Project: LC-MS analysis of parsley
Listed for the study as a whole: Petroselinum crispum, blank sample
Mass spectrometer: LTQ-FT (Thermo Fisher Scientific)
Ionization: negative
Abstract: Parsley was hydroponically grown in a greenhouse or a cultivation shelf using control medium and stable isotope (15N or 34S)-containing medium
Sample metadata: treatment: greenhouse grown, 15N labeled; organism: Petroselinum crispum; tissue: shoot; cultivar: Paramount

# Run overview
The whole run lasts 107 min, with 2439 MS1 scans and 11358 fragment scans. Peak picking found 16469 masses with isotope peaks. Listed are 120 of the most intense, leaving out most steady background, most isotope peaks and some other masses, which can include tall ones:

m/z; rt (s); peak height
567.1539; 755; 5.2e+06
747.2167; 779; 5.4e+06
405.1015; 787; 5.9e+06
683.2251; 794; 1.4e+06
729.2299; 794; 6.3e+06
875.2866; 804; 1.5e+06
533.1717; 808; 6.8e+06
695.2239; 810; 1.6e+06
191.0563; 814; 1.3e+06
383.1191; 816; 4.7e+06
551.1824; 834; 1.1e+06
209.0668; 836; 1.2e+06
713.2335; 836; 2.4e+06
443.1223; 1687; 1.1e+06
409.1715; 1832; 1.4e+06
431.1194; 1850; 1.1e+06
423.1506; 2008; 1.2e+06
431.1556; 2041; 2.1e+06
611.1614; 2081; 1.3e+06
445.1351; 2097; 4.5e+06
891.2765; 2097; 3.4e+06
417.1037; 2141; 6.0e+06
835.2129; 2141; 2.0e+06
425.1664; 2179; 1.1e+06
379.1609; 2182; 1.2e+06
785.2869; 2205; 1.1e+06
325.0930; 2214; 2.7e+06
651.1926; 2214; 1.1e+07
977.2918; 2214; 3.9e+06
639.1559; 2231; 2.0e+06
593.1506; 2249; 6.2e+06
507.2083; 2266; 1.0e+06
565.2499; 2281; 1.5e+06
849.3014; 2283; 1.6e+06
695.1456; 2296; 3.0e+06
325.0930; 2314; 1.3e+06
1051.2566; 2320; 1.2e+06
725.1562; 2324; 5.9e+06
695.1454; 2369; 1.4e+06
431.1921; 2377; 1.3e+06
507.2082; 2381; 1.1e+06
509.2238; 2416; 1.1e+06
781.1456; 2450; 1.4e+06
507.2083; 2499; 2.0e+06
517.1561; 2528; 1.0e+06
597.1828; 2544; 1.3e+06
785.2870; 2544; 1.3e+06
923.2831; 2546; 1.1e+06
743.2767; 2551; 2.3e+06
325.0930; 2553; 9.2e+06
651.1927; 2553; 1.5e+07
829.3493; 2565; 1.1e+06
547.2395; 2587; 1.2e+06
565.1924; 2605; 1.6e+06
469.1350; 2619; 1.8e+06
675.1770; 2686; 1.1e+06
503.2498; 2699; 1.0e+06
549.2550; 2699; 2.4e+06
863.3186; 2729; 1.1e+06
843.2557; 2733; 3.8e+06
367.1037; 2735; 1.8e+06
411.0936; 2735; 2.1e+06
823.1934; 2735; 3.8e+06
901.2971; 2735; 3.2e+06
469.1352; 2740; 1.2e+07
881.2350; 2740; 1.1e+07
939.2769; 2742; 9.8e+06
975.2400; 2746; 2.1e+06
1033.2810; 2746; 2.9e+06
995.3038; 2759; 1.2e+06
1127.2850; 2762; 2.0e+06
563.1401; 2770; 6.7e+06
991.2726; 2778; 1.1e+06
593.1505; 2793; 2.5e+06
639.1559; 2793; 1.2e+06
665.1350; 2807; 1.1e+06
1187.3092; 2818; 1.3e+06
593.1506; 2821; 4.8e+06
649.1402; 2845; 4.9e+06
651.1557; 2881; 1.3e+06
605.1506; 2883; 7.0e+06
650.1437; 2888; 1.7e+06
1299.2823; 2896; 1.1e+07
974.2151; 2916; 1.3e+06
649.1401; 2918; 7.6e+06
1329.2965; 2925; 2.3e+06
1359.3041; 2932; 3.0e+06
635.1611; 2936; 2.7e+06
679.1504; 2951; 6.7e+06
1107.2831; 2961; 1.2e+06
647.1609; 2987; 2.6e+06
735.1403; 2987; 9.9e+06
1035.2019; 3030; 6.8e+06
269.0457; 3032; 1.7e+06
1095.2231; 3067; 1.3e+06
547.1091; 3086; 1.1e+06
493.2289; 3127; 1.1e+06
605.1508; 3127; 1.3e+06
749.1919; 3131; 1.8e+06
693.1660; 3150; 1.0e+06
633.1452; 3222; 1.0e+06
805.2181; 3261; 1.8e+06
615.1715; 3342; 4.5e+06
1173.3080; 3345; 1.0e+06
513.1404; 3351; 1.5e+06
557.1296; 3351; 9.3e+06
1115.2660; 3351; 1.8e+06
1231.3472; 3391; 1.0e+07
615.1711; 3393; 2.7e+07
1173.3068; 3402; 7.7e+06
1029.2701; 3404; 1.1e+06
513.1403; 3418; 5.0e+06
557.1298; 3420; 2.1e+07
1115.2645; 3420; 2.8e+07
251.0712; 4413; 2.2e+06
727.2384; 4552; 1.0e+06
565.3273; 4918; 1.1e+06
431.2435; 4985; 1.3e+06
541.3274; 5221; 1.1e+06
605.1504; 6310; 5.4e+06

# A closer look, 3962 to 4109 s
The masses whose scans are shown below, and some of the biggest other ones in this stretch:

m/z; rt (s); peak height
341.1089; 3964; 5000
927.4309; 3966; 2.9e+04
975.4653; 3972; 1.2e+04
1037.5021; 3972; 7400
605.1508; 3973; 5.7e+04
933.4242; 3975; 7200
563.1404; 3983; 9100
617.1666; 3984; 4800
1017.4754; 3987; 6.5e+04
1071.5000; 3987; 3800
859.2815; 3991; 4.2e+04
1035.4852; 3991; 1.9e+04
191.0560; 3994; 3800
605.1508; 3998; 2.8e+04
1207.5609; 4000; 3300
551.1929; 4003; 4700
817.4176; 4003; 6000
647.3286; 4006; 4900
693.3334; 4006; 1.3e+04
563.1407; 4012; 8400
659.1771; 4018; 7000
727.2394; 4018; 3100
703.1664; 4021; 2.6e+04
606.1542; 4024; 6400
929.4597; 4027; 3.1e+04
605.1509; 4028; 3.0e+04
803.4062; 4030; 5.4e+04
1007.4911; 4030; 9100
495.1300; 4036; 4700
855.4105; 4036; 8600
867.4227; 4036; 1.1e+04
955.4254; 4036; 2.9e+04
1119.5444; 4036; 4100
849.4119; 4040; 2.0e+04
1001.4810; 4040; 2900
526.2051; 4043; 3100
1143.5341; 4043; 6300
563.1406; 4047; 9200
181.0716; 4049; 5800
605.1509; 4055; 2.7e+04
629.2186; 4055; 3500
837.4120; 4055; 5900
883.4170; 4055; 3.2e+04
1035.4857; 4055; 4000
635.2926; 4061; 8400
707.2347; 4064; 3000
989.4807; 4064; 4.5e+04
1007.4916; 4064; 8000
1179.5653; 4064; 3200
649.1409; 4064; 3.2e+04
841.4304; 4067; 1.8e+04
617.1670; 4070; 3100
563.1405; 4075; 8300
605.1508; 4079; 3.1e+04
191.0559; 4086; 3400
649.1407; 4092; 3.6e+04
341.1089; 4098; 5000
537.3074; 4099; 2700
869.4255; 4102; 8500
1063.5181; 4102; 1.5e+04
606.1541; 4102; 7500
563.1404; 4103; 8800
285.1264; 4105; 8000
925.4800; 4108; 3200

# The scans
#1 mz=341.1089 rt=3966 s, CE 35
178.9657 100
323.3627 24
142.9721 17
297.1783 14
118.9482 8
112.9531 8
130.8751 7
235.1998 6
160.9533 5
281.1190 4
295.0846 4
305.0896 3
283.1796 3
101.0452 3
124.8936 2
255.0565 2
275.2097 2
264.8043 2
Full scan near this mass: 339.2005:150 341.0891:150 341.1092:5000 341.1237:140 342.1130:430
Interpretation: Formula candidates: C15H22N2O3PS- 0.12.

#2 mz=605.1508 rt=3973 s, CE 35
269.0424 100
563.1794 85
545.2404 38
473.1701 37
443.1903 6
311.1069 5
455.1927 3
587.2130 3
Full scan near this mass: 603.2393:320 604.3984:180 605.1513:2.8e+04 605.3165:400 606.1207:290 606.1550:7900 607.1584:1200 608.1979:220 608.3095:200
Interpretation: Best ion formula, uncertain: C28H29O15-. This scan alone may not settle the call. Much of the strong signal is not assigned to this ion.

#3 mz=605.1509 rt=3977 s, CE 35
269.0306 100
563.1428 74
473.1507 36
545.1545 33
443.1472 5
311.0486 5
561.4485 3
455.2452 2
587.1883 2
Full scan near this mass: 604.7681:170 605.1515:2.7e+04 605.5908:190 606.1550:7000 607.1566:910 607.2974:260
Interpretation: Best ion formula, uncertain: C28H29O15-. This scan alone may not settle the call. Estimated probability 0.82.
Ranked candidates for C28H30O15 [M-H]-: 6% CC(=O)OCC1OC(Oc2cc3c(c(O)c2C)C(=O)c2ccc(O)cc2C3=O)C(OC2OCC(O)C(O)C2O)C(O)C1O; 4% CC(=O)OC1C(Oc2cc(O)c3c(=O)cc(-c4ccc(O)cc4)oc3c2)OC(COC2OCC(O)(CO)C2O)C(O)C1O; 3% 6''-Acetylapiin, CC(=O)OCC1OC(Oc2cc(O)c3c(=O)cc(-c4ccc(O)cc4)oc3c2)C(OC2OCC(O)(CO)C2O)C(O)C1O; 87% not listed
Annotated peaks: 563.1428 C26H27O14- (C2H2O lost); 269.0306 C11H9O8-

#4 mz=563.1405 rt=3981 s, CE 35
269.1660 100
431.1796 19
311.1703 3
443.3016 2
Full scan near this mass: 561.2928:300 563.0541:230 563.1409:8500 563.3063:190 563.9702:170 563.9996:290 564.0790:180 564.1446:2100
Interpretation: Best ion formula, uncertain: C26H27O14-. This scan alone may not settle the call. Much of the strong signal is not assigned to this ion.

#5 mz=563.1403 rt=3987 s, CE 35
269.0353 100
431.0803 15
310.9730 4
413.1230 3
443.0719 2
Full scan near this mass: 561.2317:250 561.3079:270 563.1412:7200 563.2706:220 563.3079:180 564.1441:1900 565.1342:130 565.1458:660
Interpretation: Composition C26H27O14-; not identified further. This scan alone may not settle the call. Much of the strong signal is not assigned to this ion.

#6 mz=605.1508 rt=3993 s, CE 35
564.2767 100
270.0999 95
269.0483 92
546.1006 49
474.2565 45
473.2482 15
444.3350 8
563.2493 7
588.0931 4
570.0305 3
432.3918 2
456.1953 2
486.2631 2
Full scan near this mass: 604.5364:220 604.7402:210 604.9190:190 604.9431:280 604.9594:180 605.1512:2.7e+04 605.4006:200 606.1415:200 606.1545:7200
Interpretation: Best ion formula, uncertain: C28H29O15-. This scan alone may not settle the call. Much of the strong signal is not assigned to this ion.

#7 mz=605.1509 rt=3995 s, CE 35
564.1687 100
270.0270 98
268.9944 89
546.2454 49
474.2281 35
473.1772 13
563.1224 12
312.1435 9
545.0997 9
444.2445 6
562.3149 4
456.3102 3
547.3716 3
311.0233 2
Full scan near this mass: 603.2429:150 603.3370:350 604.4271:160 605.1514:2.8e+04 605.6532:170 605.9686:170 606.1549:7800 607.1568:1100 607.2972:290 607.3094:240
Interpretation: Best ion formula, uncertain: C28H29O15-. This scan alone may not settle the call. Much of the strong signal is not assigned to this ion.

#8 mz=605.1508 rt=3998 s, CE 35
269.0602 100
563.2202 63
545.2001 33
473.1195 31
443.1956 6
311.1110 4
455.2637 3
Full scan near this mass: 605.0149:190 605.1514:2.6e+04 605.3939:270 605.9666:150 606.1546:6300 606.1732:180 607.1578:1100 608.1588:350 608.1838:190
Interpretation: Best ion formula, uncertain: C28H29O15-. This scan alone may not settle the call.

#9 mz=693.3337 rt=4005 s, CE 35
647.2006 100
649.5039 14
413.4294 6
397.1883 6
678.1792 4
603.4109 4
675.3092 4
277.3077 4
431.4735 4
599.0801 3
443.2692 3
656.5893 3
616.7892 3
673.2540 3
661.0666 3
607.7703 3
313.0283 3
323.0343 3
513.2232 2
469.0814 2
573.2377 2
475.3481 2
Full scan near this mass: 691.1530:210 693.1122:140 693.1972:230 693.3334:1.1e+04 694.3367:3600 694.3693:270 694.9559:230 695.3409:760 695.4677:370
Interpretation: Best ion formula, uncertain: C32H53O16-. This scan alone may not settle the call. Much of the strong signal is not assigned to this ion.

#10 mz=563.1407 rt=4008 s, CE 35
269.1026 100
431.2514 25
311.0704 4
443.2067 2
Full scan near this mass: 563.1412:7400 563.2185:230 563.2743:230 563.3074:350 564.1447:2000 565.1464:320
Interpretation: Best ion formula, uncertain: C26H27O14-. Estimated probability 0.82.
Ranked candidates for C26H28O14 [M-H]-: 21% Schaftoside, O=c1cc(-c2ccc(O)cc2)oc2c(C3OCC(O)C(O)C3O)c(O)c(C3OC(CO)C(O)C(O)C3O)c(O)c12; 5% Apiin, O=c1cc(-c2ccc(O)cc2)oc2cc(OC3OC(CO)C(O)C(O)C3OC3OCC(O)(CO)C3O)cc(O)c12; 74% not listed
Annotated peaks: 269.1026 C13H17O6-

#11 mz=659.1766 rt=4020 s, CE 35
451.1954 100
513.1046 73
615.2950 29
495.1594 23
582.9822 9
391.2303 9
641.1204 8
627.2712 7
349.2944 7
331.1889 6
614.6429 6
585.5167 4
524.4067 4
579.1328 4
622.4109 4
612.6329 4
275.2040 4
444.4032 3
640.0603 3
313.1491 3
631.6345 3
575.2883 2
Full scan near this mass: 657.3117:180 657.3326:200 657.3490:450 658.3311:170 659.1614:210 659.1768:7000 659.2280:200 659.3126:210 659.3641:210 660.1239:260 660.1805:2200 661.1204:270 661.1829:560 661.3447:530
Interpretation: Formula candidates: C27H35N2O15S- 0.53. Top candidate: [M-H]- of C27H36N2O15S. If C27H35N2O15S-: fragments: 495.1594 C26H27N2O6S-, 331.1889 C15H27N2O6-.

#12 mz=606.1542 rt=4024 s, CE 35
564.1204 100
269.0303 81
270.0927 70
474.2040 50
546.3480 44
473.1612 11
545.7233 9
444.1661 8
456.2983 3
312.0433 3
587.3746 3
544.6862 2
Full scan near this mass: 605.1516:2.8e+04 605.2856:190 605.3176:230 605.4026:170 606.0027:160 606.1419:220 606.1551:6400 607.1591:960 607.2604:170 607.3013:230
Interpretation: Best ion formula, uncertain: C28H29O15-. What was isolated is the M+1 isotope of that ion.

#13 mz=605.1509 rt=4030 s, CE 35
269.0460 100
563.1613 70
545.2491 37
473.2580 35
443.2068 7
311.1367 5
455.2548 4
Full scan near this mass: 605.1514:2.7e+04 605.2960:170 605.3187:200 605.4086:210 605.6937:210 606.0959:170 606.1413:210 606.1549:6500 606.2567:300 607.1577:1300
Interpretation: Best ion formula, uncertain: C28H29O15-. Much of the strong signal is not assigned to this ion.

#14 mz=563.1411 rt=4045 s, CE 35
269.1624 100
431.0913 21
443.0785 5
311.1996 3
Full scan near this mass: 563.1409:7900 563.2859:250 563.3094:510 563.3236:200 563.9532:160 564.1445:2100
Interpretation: Composition C26H27O14-; not identified further. This scan alone may not settle the call.

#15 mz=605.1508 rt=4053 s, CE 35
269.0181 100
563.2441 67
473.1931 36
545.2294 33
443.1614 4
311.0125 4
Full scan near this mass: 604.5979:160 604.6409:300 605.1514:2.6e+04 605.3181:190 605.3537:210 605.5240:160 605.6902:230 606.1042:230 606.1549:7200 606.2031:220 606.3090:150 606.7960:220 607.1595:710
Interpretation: Composition C28H29O15-; not identified further. This scan alone may not settle the call. Much of the strong signal is not assigned to this ion.

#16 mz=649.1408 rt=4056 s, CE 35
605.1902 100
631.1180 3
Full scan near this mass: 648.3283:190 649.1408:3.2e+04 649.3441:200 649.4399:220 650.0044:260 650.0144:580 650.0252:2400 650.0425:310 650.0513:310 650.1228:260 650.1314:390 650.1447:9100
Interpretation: Best ion formula, uncertain: C29H29O17-. This scan alone may not settle the call. Much of the strong signal is not assigned to this ion.

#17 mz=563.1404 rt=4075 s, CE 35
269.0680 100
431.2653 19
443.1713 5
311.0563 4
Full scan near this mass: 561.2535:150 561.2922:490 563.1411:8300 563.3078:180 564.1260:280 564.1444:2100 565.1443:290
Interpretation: Composition C26H27O14-; not identified further. This scan alone may not settle the call.

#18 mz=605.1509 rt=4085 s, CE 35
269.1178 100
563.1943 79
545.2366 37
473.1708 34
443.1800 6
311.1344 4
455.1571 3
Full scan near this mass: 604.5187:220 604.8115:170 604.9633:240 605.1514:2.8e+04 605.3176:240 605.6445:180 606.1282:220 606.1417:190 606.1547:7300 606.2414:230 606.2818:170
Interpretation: Best ion formula, uncertain: C28H29O15-. This scan alone may not settle the call. Much of the strong signal is not assigned to this ion.

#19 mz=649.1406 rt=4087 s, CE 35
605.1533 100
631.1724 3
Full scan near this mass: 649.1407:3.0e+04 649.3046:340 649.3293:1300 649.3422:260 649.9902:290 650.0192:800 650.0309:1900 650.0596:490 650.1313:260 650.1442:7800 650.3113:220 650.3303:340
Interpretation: Best ion formula, uncertain: C29H29O17-. Estimated probability 0.64.
Ranked candidates for C29H30O17 [M-H]-: 18% Malonylapiin, O=C(O)CC(=O)OCC1OC(Oc2cc(O)c3c(=O)cc(-c4ccc(O)cc4)oc3c2)C(OC2OCC(O)(CO)C2O)C(O)C1O; 3% Vitexin 6''-O-malonyl 2''-O-xyloside, O=C(O)CC(=O)OCC1OC(c2c(O)cc(O)c3c(=O)cc(-c4ccc(O)cc4)oc23)C(OC2OCC(O)C(O)C2O)C(O)C1O; 79% not listed
Annotated peaks: 605.1533 C28H29O15- (CO2 lost)

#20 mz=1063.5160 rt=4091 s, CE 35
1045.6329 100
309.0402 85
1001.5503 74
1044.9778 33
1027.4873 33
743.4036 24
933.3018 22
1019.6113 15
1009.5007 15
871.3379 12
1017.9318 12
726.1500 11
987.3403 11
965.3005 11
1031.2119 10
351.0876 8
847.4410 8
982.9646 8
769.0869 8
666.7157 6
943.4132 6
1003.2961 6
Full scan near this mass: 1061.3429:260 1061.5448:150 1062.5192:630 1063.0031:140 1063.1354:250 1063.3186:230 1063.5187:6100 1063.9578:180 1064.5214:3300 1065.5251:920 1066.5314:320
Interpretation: Best ion formula, uncertain: C51H85O19P2-. Much of the strong signal is not assigned to this ion.

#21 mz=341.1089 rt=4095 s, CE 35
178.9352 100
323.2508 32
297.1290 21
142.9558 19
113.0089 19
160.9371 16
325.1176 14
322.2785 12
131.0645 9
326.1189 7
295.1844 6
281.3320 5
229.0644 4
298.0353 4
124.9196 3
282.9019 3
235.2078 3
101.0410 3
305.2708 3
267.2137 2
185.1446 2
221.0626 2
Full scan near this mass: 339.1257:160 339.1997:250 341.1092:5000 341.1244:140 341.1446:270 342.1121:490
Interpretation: Best ion formula, uncertain: C12H21O11-. Much of the strong signal is not assigned to this ion.

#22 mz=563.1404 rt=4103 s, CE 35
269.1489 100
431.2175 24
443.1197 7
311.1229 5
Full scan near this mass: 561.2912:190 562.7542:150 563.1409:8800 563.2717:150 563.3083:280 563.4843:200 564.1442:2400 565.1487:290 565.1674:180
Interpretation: Composition C26H27O14-; not identified further. This scan alone may not settle the call. Much of the strong signal is not assigned to this ion.

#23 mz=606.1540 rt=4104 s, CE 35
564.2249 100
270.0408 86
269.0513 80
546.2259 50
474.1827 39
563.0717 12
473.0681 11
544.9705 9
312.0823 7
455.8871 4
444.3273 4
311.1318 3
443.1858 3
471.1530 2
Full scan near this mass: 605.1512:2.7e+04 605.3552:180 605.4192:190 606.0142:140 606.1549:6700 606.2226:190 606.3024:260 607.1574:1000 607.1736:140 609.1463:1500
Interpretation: Composition C28H29O15-; not identified further. What was isolated is the M+1 isotope of that ion.

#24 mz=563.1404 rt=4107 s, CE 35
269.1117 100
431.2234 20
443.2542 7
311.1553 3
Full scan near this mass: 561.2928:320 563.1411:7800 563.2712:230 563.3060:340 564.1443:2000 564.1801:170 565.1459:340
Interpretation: Composition C26H27O14-; not identified further. This scan alone may not settle the call. Much of the strong signal is not assigned to this ion.

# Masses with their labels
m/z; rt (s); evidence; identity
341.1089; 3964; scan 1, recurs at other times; not assigned (perhaps background, or a peak's tail)
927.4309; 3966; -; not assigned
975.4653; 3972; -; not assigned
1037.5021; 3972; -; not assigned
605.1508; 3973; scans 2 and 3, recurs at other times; tentatively C28H29O15- (the spectrum may be mixed) (perhaps background, or a peak's tail)
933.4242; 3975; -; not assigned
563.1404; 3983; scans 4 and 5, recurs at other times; tentatively C26H27O14- (the spectrum may be mixed) (perhaps background, or a peak's tail)
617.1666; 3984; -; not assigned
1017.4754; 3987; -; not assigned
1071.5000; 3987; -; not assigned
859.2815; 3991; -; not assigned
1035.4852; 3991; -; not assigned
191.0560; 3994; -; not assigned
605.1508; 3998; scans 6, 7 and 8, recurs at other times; tentatively C28H29O15- (the spectrum may be mixed) (perhaps background, or a peak's tail)
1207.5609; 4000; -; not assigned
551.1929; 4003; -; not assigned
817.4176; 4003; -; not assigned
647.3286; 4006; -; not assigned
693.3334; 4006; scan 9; tentatively C32H53O16- (the spectrum may be mixed)
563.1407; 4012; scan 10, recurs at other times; tentatively C26H27O14- (perhaps background, or a peak's tail)
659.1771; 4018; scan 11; not assigned
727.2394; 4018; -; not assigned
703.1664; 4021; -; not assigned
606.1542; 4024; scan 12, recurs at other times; perhaps an isotope peak of C28H29O15- (perhaps background, or a peak's tail)
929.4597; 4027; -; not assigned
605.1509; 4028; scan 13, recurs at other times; tentatively C28H29O15- (the spectrum may be mixed) (perhaps background, or a peak's tail)
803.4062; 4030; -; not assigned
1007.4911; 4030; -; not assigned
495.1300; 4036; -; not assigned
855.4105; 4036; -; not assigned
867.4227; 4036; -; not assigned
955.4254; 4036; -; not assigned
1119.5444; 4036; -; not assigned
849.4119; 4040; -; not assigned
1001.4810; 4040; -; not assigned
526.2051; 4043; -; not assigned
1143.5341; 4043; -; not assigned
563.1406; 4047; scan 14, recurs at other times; probably C26H27O14- (perhaps background, or a peak's tail)
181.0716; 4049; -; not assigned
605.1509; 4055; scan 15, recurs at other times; probably C28H29O15- (the spectrum may be mixed) (perhaps background, or a peak's tail)
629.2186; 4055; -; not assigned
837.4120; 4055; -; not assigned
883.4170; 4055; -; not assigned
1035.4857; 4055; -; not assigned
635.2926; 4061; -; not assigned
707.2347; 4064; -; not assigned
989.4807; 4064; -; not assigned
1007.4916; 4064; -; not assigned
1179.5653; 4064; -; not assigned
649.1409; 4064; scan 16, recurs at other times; tentatively C29H29O17- (the spectrum may be mixed) (perhaps background, or a peak's tail)
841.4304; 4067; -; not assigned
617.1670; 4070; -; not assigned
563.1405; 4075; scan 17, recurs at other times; probably C26H27O14- (perhaps background, or a peak's tail)
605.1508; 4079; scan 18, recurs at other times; tentatively C28H29O15- (the spectrum may be mixed) (perhaps background, or a peak's tail)
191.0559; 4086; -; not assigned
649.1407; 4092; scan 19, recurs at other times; tentatively C29H29O17- (perhaps background, or a peak's tail)
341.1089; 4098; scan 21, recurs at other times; tentatively C12H21O11- (the spectrum may be mixed) (perhaps background, or a peak's tail)
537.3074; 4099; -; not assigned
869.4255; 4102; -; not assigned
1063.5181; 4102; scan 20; tentatively C51H85O19P2- (the spectrum may be mixed)
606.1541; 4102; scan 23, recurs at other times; perhaps an isotope peak of C28H29O15- (perhaps background, or a peak's tail)
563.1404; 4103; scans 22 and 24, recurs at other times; probably C26H27O14- (the spectrum may be mixed) (perhaps background, or a peak's tail)
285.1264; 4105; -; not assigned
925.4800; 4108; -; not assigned